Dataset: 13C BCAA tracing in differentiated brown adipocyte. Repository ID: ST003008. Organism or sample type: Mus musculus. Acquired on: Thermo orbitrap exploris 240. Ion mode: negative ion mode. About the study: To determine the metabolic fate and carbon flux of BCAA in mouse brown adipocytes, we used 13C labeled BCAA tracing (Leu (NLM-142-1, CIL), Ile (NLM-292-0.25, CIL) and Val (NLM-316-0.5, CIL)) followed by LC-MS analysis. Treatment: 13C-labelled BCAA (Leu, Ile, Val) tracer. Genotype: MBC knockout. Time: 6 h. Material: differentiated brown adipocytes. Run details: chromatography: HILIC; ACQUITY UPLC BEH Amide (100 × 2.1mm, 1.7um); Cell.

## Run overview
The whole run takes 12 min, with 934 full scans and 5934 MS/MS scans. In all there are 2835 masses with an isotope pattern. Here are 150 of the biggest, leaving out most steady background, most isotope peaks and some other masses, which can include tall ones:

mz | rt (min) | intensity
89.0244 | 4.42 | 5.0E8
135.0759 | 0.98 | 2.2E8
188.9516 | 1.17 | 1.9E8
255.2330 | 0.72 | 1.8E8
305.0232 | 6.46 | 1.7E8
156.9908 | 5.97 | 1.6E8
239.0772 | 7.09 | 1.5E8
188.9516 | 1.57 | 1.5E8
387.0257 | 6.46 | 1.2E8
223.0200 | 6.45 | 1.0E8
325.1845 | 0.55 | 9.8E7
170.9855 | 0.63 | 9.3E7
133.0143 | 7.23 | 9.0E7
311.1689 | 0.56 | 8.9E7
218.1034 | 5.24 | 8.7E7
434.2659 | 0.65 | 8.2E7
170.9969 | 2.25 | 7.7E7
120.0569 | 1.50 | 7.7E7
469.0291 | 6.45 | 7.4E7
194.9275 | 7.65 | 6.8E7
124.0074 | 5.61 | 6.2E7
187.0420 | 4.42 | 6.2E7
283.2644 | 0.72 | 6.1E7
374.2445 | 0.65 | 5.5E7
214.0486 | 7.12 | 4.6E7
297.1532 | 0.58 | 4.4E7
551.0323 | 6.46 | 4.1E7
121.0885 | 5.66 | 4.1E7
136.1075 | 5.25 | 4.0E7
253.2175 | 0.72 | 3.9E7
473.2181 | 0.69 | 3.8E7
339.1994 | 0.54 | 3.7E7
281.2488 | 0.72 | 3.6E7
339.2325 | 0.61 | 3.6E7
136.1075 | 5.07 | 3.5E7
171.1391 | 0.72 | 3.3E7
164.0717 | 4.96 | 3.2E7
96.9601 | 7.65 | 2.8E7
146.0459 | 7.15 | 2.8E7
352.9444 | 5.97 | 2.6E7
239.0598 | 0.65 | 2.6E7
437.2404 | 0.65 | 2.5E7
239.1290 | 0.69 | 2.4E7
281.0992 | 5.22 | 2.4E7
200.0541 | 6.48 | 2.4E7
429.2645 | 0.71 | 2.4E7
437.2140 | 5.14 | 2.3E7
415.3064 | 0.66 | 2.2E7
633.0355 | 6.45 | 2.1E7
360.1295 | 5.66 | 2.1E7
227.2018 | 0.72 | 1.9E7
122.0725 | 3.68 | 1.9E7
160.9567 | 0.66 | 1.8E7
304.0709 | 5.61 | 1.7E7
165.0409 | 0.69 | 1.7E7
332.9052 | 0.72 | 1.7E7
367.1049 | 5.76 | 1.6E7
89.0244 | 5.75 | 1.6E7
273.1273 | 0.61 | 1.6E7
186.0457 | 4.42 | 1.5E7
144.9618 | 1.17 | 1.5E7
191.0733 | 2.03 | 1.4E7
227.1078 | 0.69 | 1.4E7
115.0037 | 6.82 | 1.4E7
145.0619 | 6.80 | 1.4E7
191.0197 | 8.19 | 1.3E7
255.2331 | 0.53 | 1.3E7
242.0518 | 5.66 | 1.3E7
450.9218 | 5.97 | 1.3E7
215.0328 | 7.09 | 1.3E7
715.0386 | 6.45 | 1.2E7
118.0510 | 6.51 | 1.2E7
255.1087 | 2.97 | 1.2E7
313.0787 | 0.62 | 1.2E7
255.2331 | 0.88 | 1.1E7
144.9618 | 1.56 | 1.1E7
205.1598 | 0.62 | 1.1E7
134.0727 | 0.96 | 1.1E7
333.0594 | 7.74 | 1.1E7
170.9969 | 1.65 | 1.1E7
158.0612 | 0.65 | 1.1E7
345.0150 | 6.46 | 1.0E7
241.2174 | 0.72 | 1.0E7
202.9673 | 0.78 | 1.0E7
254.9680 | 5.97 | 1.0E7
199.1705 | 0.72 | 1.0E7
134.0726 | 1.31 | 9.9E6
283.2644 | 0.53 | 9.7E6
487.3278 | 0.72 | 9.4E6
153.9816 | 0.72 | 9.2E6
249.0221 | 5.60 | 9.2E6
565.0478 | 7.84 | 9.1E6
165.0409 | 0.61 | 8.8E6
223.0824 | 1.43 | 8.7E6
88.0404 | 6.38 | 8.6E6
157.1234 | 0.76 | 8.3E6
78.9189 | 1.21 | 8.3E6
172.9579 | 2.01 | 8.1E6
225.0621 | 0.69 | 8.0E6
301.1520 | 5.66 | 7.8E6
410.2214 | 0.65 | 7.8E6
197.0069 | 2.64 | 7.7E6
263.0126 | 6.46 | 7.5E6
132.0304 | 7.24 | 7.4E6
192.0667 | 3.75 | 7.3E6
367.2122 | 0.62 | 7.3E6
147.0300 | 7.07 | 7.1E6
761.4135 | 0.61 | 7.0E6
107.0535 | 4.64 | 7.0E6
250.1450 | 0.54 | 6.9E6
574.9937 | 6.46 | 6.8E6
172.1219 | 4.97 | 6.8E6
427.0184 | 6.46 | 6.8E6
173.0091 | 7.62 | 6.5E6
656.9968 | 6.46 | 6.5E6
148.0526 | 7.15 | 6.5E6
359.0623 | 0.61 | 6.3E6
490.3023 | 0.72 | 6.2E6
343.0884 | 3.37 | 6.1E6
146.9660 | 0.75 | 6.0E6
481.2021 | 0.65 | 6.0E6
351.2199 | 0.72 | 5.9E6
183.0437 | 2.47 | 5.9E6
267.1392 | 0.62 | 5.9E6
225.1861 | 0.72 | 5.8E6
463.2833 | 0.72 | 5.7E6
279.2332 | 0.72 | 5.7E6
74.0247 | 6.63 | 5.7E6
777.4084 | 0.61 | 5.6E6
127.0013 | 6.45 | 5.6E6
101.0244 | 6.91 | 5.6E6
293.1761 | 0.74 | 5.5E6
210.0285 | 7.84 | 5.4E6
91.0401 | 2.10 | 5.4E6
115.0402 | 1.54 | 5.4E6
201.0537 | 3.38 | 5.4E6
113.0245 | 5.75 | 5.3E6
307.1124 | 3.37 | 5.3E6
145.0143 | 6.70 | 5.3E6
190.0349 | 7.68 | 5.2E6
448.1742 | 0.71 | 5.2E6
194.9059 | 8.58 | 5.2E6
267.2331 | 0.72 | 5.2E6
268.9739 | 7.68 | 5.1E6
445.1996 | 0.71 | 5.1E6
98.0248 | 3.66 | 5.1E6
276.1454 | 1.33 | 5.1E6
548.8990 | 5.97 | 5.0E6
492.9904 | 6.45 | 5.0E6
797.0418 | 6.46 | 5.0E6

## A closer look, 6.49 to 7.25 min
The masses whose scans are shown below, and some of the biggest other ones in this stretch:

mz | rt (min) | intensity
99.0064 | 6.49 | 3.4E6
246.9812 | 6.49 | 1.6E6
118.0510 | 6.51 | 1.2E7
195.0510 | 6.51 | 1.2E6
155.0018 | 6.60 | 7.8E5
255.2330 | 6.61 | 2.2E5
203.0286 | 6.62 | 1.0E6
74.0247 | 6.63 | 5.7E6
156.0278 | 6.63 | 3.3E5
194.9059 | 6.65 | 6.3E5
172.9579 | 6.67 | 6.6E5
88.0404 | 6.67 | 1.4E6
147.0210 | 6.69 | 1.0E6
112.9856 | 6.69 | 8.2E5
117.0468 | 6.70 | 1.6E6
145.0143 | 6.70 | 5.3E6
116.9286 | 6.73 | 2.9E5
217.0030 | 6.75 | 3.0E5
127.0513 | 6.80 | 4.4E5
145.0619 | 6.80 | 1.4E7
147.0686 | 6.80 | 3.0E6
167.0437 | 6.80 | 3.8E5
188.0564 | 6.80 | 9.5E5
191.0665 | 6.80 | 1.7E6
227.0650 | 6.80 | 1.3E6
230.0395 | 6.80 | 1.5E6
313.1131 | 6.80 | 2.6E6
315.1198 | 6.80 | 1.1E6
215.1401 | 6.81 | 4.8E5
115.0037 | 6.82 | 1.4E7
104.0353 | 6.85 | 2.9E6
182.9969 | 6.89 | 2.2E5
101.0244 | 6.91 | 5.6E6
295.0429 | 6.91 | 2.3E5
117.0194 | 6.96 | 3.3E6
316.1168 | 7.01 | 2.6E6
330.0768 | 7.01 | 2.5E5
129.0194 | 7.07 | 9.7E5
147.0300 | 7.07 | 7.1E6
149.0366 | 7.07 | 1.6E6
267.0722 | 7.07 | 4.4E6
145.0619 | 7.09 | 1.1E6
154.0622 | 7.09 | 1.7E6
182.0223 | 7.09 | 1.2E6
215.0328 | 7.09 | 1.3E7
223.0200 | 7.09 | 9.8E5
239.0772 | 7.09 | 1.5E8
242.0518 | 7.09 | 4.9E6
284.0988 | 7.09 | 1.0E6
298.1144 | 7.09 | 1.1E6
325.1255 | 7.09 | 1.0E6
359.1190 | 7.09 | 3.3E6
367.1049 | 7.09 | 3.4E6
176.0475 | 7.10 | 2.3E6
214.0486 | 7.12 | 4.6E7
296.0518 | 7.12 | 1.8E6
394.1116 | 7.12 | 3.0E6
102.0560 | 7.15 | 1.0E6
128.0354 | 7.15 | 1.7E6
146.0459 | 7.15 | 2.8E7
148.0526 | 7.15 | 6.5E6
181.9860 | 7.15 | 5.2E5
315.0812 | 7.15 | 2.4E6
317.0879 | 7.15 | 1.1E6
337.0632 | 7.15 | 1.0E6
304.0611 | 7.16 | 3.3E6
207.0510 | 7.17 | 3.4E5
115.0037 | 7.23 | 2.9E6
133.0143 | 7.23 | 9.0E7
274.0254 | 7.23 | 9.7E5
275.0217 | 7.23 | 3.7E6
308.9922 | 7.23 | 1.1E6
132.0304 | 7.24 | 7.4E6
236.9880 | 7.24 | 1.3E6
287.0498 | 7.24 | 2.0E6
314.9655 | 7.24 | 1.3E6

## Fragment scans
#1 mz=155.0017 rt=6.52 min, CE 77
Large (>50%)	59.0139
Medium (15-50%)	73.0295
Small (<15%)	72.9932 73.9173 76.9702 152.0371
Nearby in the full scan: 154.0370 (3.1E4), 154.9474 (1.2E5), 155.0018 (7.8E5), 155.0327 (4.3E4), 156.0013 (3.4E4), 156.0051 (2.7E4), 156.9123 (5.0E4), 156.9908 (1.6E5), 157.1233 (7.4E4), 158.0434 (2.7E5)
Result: Candidate ion formulas, none certain: C3H7O5S-, score 0.89. Top candidate: [M-H]- of C3H8O5S. Assuming C3H7O5S-: fragment formulas: 76.9702 CHO2S-, 73.0295 C3H5O2-, 72.9932 C2HO3-, 59.0139 C2H3O2-. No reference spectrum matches.

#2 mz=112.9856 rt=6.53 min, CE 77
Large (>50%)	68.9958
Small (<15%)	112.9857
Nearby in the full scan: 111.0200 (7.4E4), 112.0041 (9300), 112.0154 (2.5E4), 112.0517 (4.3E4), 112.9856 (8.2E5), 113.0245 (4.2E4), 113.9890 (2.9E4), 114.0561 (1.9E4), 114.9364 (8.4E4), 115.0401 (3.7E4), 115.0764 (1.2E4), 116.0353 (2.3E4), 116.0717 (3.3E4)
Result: [M-H]- of C2HF3O2, probably Trifluoroacetic acid, O=C(O)C(F)(F)F. Likely class: Carboxylic acids and derivatives.
Structure candidates for C2HF3O2 [M-H]-, most likely first: Trifluoroacetic acid, O=C(O)C(F)(F)F 82%; something else 18%
Annotated peaks: 112.9857 C2F3O2- (precursor); 68.9958 CF3-

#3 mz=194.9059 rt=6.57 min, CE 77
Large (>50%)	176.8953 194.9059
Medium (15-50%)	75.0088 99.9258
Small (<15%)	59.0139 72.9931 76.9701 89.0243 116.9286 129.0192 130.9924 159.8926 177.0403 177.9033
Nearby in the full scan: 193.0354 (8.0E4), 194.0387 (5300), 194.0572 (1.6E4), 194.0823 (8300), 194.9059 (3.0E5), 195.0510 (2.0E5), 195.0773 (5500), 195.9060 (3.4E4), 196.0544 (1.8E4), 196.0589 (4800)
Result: Reads as inorganic or metal-containing ion.

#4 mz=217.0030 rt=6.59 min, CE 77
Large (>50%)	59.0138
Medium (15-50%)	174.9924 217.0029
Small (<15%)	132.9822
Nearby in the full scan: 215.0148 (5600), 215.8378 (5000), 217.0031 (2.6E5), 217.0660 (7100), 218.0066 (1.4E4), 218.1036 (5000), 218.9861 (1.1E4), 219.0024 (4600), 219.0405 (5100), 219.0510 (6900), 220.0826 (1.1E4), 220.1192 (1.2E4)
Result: Mass differences fit C2H2O to 174.9924. Small ions: 59.0138 C2H3O2-. Candidate ion formulas, none certain: C4H11O6P2-, score 0.12. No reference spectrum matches.

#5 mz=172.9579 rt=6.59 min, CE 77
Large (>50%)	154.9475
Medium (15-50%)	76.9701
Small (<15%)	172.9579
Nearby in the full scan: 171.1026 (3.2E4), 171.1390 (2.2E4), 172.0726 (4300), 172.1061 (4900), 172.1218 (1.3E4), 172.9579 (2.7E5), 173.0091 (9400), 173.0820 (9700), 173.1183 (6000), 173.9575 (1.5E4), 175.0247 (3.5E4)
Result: Reads as inorganic or metal-containing ion.

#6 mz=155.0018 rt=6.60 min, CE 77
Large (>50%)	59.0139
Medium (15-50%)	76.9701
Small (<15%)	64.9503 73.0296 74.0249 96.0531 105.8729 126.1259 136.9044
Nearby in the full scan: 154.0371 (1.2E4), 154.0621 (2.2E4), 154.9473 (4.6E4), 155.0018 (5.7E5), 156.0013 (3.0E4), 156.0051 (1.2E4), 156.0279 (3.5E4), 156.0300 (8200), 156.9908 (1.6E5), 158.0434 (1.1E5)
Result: Candidate ion formulas, none certain: C3H7O5S-, score 0.65. Top candidate: [M-H]- of C3H8O5S. Assuming C3H7O5S-: assigned product ions: 76.9701 CHO2S-, 73.0296 C3H5O2-, 59.0139 C2H3O2-. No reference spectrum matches.

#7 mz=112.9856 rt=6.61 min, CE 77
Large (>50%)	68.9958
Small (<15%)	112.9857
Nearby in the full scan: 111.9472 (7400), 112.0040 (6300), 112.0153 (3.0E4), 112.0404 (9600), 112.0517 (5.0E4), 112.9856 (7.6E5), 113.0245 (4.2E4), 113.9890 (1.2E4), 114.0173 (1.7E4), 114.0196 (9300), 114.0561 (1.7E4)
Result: [M-H]- of C2HF3O2, probably Trifluoroacetic acid, O=C(O)C(F)(F)F. Likely class: Carboxylic acids and derivatives.
Structure candidates for C2HF3O2 [M-H]-, most likely first: Trifluoroacetic acid, O=C(O)C(F)(F)F 82%; something else 18%
Annotated peaks: 112.9857 C2F3O2- (precursor); 68.9958 CF3-

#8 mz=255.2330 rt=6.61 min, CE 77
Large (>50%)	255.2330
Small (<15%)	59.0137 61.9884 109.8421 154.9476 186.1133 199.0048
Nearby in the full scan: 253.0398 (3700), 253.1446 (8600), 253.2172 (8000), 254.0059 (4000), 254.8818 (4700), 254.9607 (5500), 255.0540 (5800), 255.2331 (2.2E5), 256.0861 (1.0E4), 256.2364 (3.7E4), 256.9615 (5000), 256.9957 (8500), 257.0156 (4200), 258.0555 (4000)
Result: Tentative composition C16H31O2-. A better scan would help confirm this.

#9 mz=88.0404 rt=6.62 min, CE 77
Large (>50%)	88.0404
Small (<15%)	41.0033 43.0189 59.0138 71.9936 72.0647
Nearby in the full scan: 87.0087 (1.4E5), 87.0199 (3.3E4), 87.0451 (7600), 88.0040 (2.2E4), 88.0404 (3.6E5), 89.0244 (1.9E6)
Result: Tentatively Lactamide, CC(O)C(N)=O (C3H7NO2, [M-H]-).
Structure candidates for C3H7NO2 [M-H]-, most likely first: Lactamide, CC(O)C(N)=O 65%; Alanine, CC(N)C(=O)O 4%; something else 31%
Annotated peaks: 88.0404 C3H6NO2- (precursor); 59.0138 C2H3O2-; 43.0189 C2H3O-; 41.0033 C2HO-

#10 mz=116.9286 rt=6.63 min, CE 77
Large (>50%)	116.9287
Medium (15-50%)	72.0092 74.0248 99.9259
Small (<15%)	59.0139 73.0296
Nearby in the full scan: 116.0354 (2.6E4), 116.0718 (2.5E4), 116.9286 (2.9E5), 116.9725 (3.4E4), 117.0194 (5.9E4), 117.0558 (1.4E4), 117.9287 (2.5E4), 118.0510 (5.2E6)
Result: Formula: undetermined. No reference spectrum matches.

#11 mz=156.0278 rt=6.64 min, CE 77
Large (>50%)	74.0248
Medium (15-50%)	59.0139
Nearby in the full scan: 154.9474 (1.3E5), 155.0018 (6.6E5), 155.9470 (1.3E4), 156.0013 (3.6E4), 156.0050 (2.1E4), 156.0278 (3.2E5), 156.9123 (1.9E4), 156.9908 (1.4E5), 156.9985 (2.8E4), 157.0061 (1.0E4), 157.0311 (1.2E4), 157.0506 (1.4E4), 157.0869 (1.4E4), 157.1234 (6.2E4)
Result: The ion is C4H7NNaO4-. Another ion of the same compound would help confirm this.
Annotated peaks: 74.0248 C2H4NO2-; 59.0139 C2H3O2-

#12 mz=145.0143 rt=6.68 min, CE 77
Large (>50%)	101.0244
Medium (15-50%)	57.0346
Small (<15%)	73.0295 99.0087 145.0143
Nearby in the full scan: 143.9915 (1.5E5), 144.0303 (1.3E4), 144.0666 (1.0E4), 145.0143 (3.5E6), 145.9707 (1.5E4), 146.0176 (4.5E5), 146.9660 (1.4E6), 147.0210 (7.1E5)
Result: The ion is C5H5O5-.
Annotated peaks: 145.0143 C5H5O5- (precursor); 101.0244 C4H5O3-; 73.0295 C3H5O2-; 57.0346 C3H5O-

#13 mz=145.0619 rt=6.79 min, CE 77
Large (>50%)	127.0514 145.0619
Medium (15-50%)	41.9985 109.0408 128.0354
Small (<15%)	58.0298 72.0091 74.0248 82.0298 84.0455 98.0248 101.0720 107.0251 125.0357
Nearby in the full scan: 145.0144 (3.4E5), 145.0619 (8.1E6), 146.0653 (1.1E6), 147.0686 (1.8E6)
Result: Glutamine, C5H10N2O3, [M-H]-, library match (level 2). SMILES N=C(O)CCC(N)C(=O)O The spectrum does not separate it from Ala-gly (CC(N)C(=O)NCC(=O)O). Class: Organic acids and derivatives / Carboxylic acids and derivatives.
Annotated peaks: 145.0619 C5H9N2O3- (precursor); 128.0354 C5H6NO3-; 127.0514 C5H7N2O2-; 109.0408 C5H5N2O-; 101.0720 C4H9N2O-; 98.0248 C4H4NO2-; 84.0455 C4H6NO-; 74.0248 C2H4NO2-; 72.0091 C2H2NO2-; 58.0298 C2H4NO-

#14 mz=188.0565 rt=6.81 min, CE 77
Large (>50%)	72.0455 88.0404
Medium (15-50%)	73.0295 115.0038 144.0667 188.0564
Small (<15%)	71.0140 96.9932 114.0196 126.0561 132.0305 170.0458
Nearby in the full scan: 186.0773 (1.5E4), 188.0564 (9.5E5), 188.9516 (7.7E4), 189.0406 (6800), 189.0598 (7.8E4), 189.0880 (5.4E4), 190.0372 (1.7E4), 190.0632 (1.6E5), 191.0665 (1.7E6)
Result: The ion is C7H10NO5-. Likely class: Carboxylic acids and derivatives.
Annotated peaks: 188.0564 C7H10NO5- (precursor); 170.0458 C7H8NO4-; 144.0667 C6H10NO3-; 126.0561 C6H8NO2-; 115.0038 C4H3O4-; 114.0196 C4H4NO3-; 96.9932 C4HO3-; 88.0404 C3H6NO2-; 73.0295 C3H5O2-; 72.0455 C3H6NO-; 71.0140 C3H3O2-

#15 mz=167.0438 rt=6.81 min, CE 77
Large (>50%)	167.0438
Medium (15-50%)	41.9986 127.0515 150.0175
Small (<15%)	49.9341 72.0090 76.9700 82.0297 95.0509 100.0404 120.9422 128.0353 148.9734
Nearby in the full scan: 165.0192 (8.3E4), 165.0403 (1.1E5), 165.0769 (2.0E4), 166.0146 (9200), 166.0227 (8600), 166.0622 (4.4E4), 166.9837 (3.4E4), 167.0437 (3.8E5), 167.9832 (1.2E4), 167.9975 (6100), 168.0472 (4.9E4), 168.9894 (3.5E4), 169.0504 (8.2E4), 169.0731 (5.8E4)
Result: Comes out with scan 13, and together they fit one molecule, C5H10N2O3, as [M-H]- there and [M+Na-2H]- here. That would make the ion C5H8N2NaO3-.
Annotated peaks: 167.0438 C5H8N2NaO3- (precursor); 150.0175 C5H5NNaO3-; 128.0353 C5H6NO3-; 127.0515 C5H7N2O2-; 100.0404 C4H6NO2-; 82.0297 C4H4NO-; 72.0090 C2H2NO2-; 41.9986 CNO-

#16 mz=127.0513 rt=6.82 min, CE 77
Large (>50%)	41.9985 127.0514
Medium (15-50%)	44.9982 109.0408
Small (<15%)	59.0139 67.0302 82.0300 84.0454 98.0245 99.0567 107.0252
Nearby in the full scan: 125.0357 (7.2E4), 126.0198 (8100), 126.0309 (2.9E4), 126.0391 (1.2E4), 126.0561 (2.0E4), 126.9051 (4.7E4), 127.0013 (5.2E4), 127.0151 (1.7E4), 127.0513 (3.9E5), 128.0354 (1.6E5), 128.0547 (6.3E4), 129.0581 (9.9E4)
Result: Comes out with scan 13, and together they fit one molecule, C5H10N2O3, as [M-H]- there and [M-H-H2O]- here. That would make the ion C5H7N2O2-.
Annotated peaks: 127.0514 C5H7N2O2- (precursor); 109.0408 C5H5N2O-; 99.0567 C4H7N2O-; 98.0245 C4H4NO2-; 84.0454 C4H6NO-; 82.0300 C4H4NO-; 67.0302 C3H3N2-; 59.0139 C2H3O2-; 44.9982 CHO2-; 41.9985 CNO-

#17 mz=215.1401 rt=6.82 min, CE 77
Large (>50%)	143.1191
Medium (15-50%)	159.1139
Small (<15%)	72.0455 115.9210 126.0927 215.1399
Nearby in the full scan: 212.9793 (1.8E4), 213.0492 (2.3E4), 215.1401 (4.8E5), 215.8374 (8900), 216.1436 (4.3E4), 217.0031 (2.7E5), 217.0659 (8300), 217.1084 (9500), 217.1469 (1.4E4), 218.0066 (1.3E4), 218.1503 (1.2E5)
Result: Ion C10H19N2O3-, likely [M-H]- of C10H20N2O3; structure open. Likely class: Carboxylic acids and derivatives.
Annotated peaks: 215.1399 C10H19N2O3- (precursor); 159.1139 C7H15N2O2-; 143.1191 C7H15N2O-; 72.0455 C3H6NO-

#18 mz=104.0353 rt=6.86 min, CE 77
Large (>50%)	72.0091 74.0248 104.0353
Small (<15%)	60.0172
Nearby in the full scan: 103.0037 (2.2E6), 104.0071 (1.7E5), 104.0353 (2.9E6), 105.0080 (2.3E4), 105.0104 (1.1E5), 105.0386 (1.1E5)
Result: The ion is C3H6NO3-. Likely class: Carboxylic acids and derivatives.
Annotated peaks: 104.0353 C3H6NO3- (precursor); 74.0248 C2H4NO2-; 72.0091 C2H2NO2-

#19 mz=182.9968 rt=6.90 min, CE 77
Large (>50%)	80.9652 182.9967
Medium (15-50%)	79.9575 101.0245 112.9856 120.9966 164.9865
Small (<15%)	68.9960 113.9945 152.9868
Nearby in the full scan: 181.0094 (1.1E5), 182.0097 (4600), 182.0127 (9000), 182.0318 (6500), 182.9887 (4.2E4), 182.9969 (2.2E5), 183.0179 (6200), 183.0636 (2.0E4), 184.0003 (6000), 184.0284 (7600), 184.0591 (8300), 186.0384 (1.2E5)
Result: Ion C4H7O6S-, likely [M-H]- of C4H8O6S; structure open.
Structure candidates for C4H8O6S [M-H]-, most likely first: O=C(O)CCC(O)S(=O)(=O)O (in silico) 9%; O=C(O)CC(CO)S(=O)(=O)O (in silico) 7%; 2-hydroxy-4-sulfobutanoic acid, O=C(O)C(O)CCS(=O)(=O)O 5%; something else 79%
Annotated peaks: 182.9967 C4H7O6S- (precursor); 164.9865 C4H5O5S-; 152.9868 C3H5O5S-; 120.9966 C3H5O3S-; 101.0245 C4H5O3-; 80.9652 HO3S-

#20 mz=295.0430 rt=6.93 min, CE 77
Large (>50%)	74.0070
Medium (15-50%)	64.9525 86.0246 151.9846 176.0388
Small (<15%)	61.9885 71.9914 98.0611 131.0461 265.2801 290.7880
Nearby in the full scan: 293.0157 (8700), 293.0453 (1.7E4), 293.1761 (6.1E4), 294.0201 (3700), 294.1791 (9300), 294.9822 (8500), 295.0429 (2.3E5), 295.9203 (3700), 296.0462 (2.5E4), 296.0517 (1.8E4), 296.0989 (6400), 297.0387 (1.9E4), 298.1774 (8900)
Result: Ion C9H15N2O5S2-, likely [M-H]- of C9H16N2O5S2; structure open. Likely class: Carboxylic acids and derivatives.
Structure candidates for C9H16N2O5S2 [M-H]-, most likely first: CCC(=O)NC(CSSCC(N)C(=O)O)C(=O)O (in silico) 15%; CC(=O)COC(=O)C(N)CSSCC(N)C(=O)O 6%; something else 79%
Annotated peaks: 176.0388 C6H10NO3S-; 151.9846 C3H6NO2S2-; 131.0461 C4H7N2O3-; 98.0611 C5H8NO-; 86.0246 C3H4NO2-; 74.0070 C2H4NS-; 64.9525 HS2-

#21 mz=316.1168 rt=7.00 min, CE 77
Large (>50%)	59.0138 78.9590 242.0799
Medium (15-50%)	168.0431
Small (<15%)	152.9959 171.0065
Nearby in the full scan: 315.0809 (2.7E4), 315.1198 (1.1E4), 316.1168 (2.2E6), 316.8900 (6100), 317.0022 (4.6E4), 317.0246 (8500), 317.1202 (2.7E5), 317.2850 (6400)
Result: Best structure, with high confidence: Glycero-3-phosphocholine, C[N+](C)(C)CCOP(=O)([O-])OCC(O)CO (C8H20NO6P, [M+CH3COO]-). Likely class: Glycerophospholipids.
Structure candidates for C8H20NO6P [M+CH3COO]-, most likely first: Glycero-3-phosphocholine, C[N+](C)(C)CCOP(=O)([O-])OCC(O)CO 99%; something else 1%
Annotated peaks: 242.0799 C7H17NO6P- (piece *[N+](C)(C)CCOP(=O)([O-])OCC(O)CO); 168.0431 C4H11NO4P-; 152.9959 C3H6O5P- glycerophosphate minus water; 78.9590 O3P- metaphosphate; 59.0138 C2H3O2-

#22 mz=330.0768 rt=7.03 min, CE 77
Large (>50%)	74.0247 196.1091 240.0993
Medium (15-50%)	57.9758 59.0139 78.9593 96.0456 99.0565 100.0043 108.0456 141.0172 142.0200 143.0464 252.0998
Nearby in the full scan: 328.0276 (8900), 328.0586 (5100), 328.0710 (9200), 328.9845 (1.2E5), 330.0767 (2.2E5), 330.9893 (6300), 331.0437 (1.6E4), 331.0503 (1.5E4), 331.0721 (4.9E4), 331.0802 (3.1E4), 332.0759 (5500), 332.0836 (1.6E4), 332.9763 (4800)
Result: The ion is C12H16N3O6S-. Likely class: Carboxylic acids and derivatives.
Annotated peaks: 252.0998 C11H14N3O4-; 240.0993 C10H14N3O4-; 196.1091 C9H14N3O2-; 143.0464 C5H7N2O3-; 142.0200 C5H6N2OS-•; 141.0172 C4H3N3O3-•; 108.0456 C6H6NO-; 100.0043 C3H2NO3-; 99.0565 C4H7N2O-; 96.0456 C5H6NO-; 74.0247 C2H4NO2-; 59.0139 C2H3O2-; 57.9758 CNS-

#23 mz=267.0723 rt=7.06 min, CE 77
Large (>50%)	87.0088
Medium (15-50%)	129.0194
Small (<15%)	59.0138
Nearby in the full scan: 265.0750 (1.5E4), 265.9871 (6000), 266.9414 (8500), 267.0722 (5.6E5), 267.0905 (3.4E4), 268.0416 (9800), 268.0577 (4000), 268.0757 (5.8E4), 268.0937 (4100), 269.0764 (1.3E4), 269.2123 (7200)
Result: The ion is C9H15O9-.
Annotated peaks: 129.0194 C5H5O4-; 87.0088 C3H3O3-

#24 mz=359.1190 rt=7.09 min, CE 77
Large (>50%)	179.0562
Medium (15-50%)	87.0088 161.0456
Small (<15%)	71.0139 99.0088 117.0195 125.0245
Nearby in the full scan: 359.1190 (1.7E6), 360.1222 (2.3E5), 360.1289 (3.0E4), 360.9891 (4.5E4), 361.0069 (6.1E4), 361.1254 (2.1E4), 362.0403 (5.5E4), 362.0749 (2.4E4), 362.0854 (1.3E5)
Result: The ion is C12H23O12-. Likely class: Organooxygen compounds.
Annotated peaks: 179.0562 C6H11O6-; 161.0456 C6H9O5-; 117.0195 C4H5O4-; 87.0088 C3H3O3-

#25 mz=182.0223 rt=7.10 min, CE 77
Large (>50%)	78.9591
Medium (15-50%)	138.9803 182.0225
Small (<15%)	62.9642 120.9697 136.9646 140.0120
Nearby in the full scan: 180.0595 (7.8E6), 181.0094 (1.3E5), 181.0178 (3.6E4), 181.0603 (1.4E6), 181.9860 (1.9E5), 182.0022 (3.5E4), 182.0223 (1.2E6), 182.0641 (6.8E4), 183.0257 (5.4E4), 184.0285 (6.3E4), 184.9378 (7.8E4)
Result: Ion C4H9NO5P-, likely [M-H]- of C4H10NO5P; structure open.
Structure candidates for C4H10NO5P [M-H]-, most likely first: 2-aminoethyl 2-oxoethyl hydrogen phosphate, NCCOP(=O)(O)OCC=O 43%; CC(=O)OP(=O)(O)OCCN (in silico) 9%; something else 48%
Annotated peaks: 182.0225 C4H9NO5P- (precursor); 140.0120 C2H7NO4P-; 138.9803 C2H4O5P-; 120.9697 C2H2O4P-; 78.9591 O3P-

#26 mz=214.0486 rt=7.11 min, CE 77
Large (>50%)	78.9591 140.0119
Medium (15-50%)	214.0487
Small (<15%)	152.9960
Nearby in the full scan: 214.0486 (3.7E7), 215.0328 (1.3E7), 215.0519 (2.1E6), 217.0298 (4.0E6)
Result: The ion is C5H13NO6P-. Likely class: Glycerophospholipids.
Annotated peaks: 214.0487 C5H13NO6P- (precursor); 152.9960 C3H6O5P-; 140.0119 C2H7NO4P-; 78.9591 O3P-

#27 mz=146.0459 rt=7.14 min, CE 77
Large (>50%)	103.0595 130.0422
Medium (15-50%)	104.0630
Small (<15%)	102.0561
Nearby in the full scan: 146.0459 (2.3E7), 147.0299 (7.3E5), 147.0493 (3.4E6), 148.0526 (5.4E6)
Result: Tentative composition C5H8NO4-. May be an in-source fragment. Much of the strong signal is not assigned to this ion.

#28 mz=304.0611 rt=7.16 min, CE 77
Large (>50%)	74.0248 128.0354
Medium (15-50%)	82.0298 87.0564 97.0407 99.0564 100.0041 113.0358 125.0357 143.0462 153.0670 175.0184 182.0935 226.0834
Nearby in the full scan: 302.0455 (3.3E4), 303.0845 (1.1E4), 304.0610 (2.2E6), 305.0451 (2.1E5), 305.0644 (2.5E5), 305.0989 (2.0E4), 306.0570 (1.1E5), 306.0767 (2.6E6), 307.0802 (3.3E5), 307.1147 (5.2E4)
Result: The ion is C10H14N3O6S-. Likely class: Carboxylic acids and derivatives.
Annotated peaks: 226.0834 C9H12N3O4-; 182.0935 C8H12N3O2-; 175.0184 C5H7N2O3S-; 153.0670 C7H9N2O2-; 143.0462 C5H7N2O3-; 128.0354 C5H6NO3-; 125.0357 C5H5N2O2-; 113.0358 C4H5N2O2-; 100.0041 C3H2NO3-; 99.0564 C4H7N2O-; 97.0407 C4H5N2O-; 87.0564 C3H7N2O-; 82.0298 C4H4NO-; 74.0248 C2H4NO2-

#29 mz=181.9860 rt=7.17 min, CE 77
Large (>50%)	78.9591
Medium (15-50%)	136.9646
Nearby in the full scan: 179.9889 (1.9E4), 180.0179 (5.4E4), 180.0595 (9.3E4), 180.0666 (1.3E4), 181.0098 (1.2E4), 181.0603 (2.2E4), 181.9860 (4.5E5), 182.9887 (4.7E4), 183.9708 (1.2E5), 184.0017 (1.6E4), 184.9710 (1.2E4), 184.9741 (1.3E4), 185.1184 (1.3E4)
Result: The ion is C3H5NO6P-. Likely class: Organic phosphoric acids and derivatives.
Annotated peaks: 136.9646 C2H2O5P-; 78.9591 O3P-

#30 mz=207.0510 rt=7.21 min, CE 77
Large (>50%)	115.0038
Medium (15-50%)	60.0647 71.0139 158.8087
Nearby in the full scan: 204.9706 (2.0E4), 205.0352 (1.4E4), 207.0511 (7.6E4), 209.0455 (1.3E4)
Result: The ion is C7H11O7-.
Annotated peaks: 115.0038 C4H3O4-; 71.0139 C3H3O2-

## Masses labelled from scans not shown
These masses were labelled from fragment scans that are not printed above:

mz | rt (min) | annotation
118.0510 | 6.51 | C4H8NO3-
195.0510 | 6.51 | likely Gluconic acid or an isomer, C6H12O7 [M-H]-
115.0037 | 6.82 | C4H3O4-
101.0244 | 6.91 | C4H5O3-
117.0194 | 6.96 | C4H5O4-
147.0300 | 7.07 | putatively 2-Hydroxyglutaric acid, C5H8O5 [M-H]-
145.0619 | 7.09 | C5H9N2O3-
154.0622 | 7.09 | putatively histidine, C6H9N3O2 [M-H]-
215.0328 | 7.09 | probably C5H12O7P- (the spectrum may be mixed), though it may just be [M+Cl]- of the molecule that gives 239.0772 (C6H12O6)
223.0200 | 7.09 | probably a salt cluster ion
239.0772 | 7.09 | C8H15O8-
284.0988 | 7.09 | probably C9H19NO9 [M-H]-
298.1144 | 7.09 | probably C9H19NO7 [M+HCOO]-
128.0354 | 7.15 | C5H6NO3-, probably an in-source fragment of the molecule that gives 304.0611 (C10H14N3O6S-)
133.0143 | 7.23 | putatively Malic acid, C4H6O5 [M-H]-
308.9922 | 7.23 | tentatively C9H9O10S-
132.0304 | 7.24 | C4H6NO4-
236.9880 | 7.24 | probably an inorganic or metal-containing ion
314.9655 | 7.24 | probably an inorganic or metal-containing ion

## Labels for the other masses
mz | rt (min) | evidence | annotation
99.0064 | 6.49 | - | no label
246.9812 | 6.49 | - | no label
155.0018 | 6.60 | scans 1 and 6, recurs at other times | no label (perhaps background, or a peak's tail)
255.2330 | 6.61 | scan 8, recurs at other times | tentatively C16H31O2- (perhaps background, or a peak's tail)
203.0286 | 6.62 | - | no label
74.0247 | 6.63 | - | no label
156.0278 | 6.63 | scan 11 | probably C4H7NNaO4-
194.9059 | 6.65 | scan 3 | probably an inorganic or metal-containing ion
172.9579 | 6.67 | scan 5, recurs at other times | probably an inorganic or metal-containing ion (perhaps background, or a peak's tail)
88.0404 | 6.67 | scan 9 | tentatively Lactamide, C3H7NO2 [M-H]-
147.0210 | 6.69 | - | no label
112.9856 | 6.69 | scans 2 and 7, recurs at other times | likely Trifluoroacetic acid, C2HF3O2 [M-H]-, usually a lab contaminant (perhaps background, or a peak's tail)
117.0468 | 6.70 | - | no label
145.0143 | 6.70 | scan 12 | C5H5O5-
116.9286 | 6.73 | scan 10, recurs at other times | no label (perhaps background, or a peak's tail)
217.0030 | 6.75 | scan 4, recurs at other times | no label (perhaps background, or a peak's tail)
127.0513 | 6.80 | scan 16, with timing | probably [M-H-H2O]- of the molecule that gives 145.0619 (putatively Glutamine or an isomer)
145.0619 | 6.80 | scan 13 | putatively Glutamine or an isomer, C5H10N2O3 [M-H]-
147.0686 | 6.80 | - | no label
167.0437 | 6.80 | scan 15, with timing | probably [M+Na-2H]- of the molecule that gives 145.0619 (putatively Glutamine or an isomer)
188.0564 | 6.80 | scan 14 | C7H10NO5-
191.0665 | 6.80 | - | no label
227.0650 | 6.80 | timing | probably [M-H+CH3COONa]- of the molecule that gives 145.0619 (putatively Glutamine or an isomer)
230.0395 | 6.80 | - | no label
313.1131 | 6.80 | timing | probably [2M+Na-2H]- of the molecule that gives 145.0619 (putatively Glutamine or an isomer)
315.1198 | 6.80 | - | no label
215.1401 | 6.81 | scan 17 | probably C10H20N2O3 [M-H]-
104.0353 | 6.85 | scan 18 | C3H6NO3-
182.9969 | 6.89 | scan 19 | probably C4H8O6S [M-H]-
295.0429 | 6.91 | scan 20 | probably C9H16N2O5S2 [M-H]-
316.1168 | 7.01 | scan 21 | Glycero-3-phosphocholine, C8H20NO6P [M+CH3COO]-
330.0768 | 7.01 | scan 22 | C12H16N3O6S-
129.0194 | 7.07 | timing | probably [M-H-H2O]- of the molecule that gives 147.0300 (putatively 2-Hydroxyglutaric acid)
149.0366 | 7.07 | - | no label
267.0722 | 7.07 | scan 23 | C9H15O9-
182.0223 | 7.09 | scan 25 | probably C4H10NO5P [M-H]-
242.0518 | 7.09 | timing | probably [M+NO3]- of the molecule that gives 239.0772 (C6H12O6)
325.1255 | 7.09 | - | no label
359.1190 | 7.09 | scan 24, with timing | probably [2M-H]- of the molecule that gives 239.0772 (C6H12O6)
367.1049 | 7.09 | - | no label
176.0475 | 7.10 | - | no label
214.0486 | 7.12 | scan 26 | C5H13NO6P-
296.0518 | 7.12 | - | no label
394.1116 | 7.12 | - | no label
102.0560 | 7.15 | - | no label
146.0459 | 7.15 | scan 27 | tentatively C5H8NO4- (the spectrum may be mixed)
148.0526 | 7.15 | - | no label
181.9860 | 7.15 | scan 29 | C3H5NO6P-
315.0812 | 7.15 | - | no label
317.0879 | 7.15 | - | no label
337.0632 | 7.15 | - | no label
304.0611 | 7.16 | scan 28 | C10H14N3O6S-
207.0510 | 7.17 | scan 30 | C7H11O7-
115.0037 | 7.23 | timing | probably [M-H-H2O]- of the molecule that gives 133.0143 (putatively Malic acid)
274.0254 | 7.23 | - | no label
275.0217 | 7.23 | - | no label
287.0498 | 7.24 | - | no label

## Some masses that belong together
- At 6.80 min, 5 masses probably come from one molecule, putatively Glutamine or an isomer (C5H10N2O3): 145.0619 [M-H]-, 167.0437 [M+Na-2H]-, 227.0650 [M-H+CH3COONa]-, 127.0513 [M-H-H2O]- and 313.1131 [2M+Na-2H]-.
- At 7.07 min, 2 masses probably come from one molecule, putatively 2-Hydroxyglutaric acid (C5H8O5): 147.0300 [M-H]- and 129.0194 [M-H-H2O]-.
- At 7.09 min, 3 masses probably come from one molecule, C6H12O6: 239.0772 [M+CH3COO]-, 242.0518 [M+NO3]- and 359.1190 [2M-H]-.
- At 7.23 min, 2 masses probably come from one molecule, putatively Malic acid (C4H6O5): 133.0143 [M-H]- and 115.0037 [M-H-H2O]-.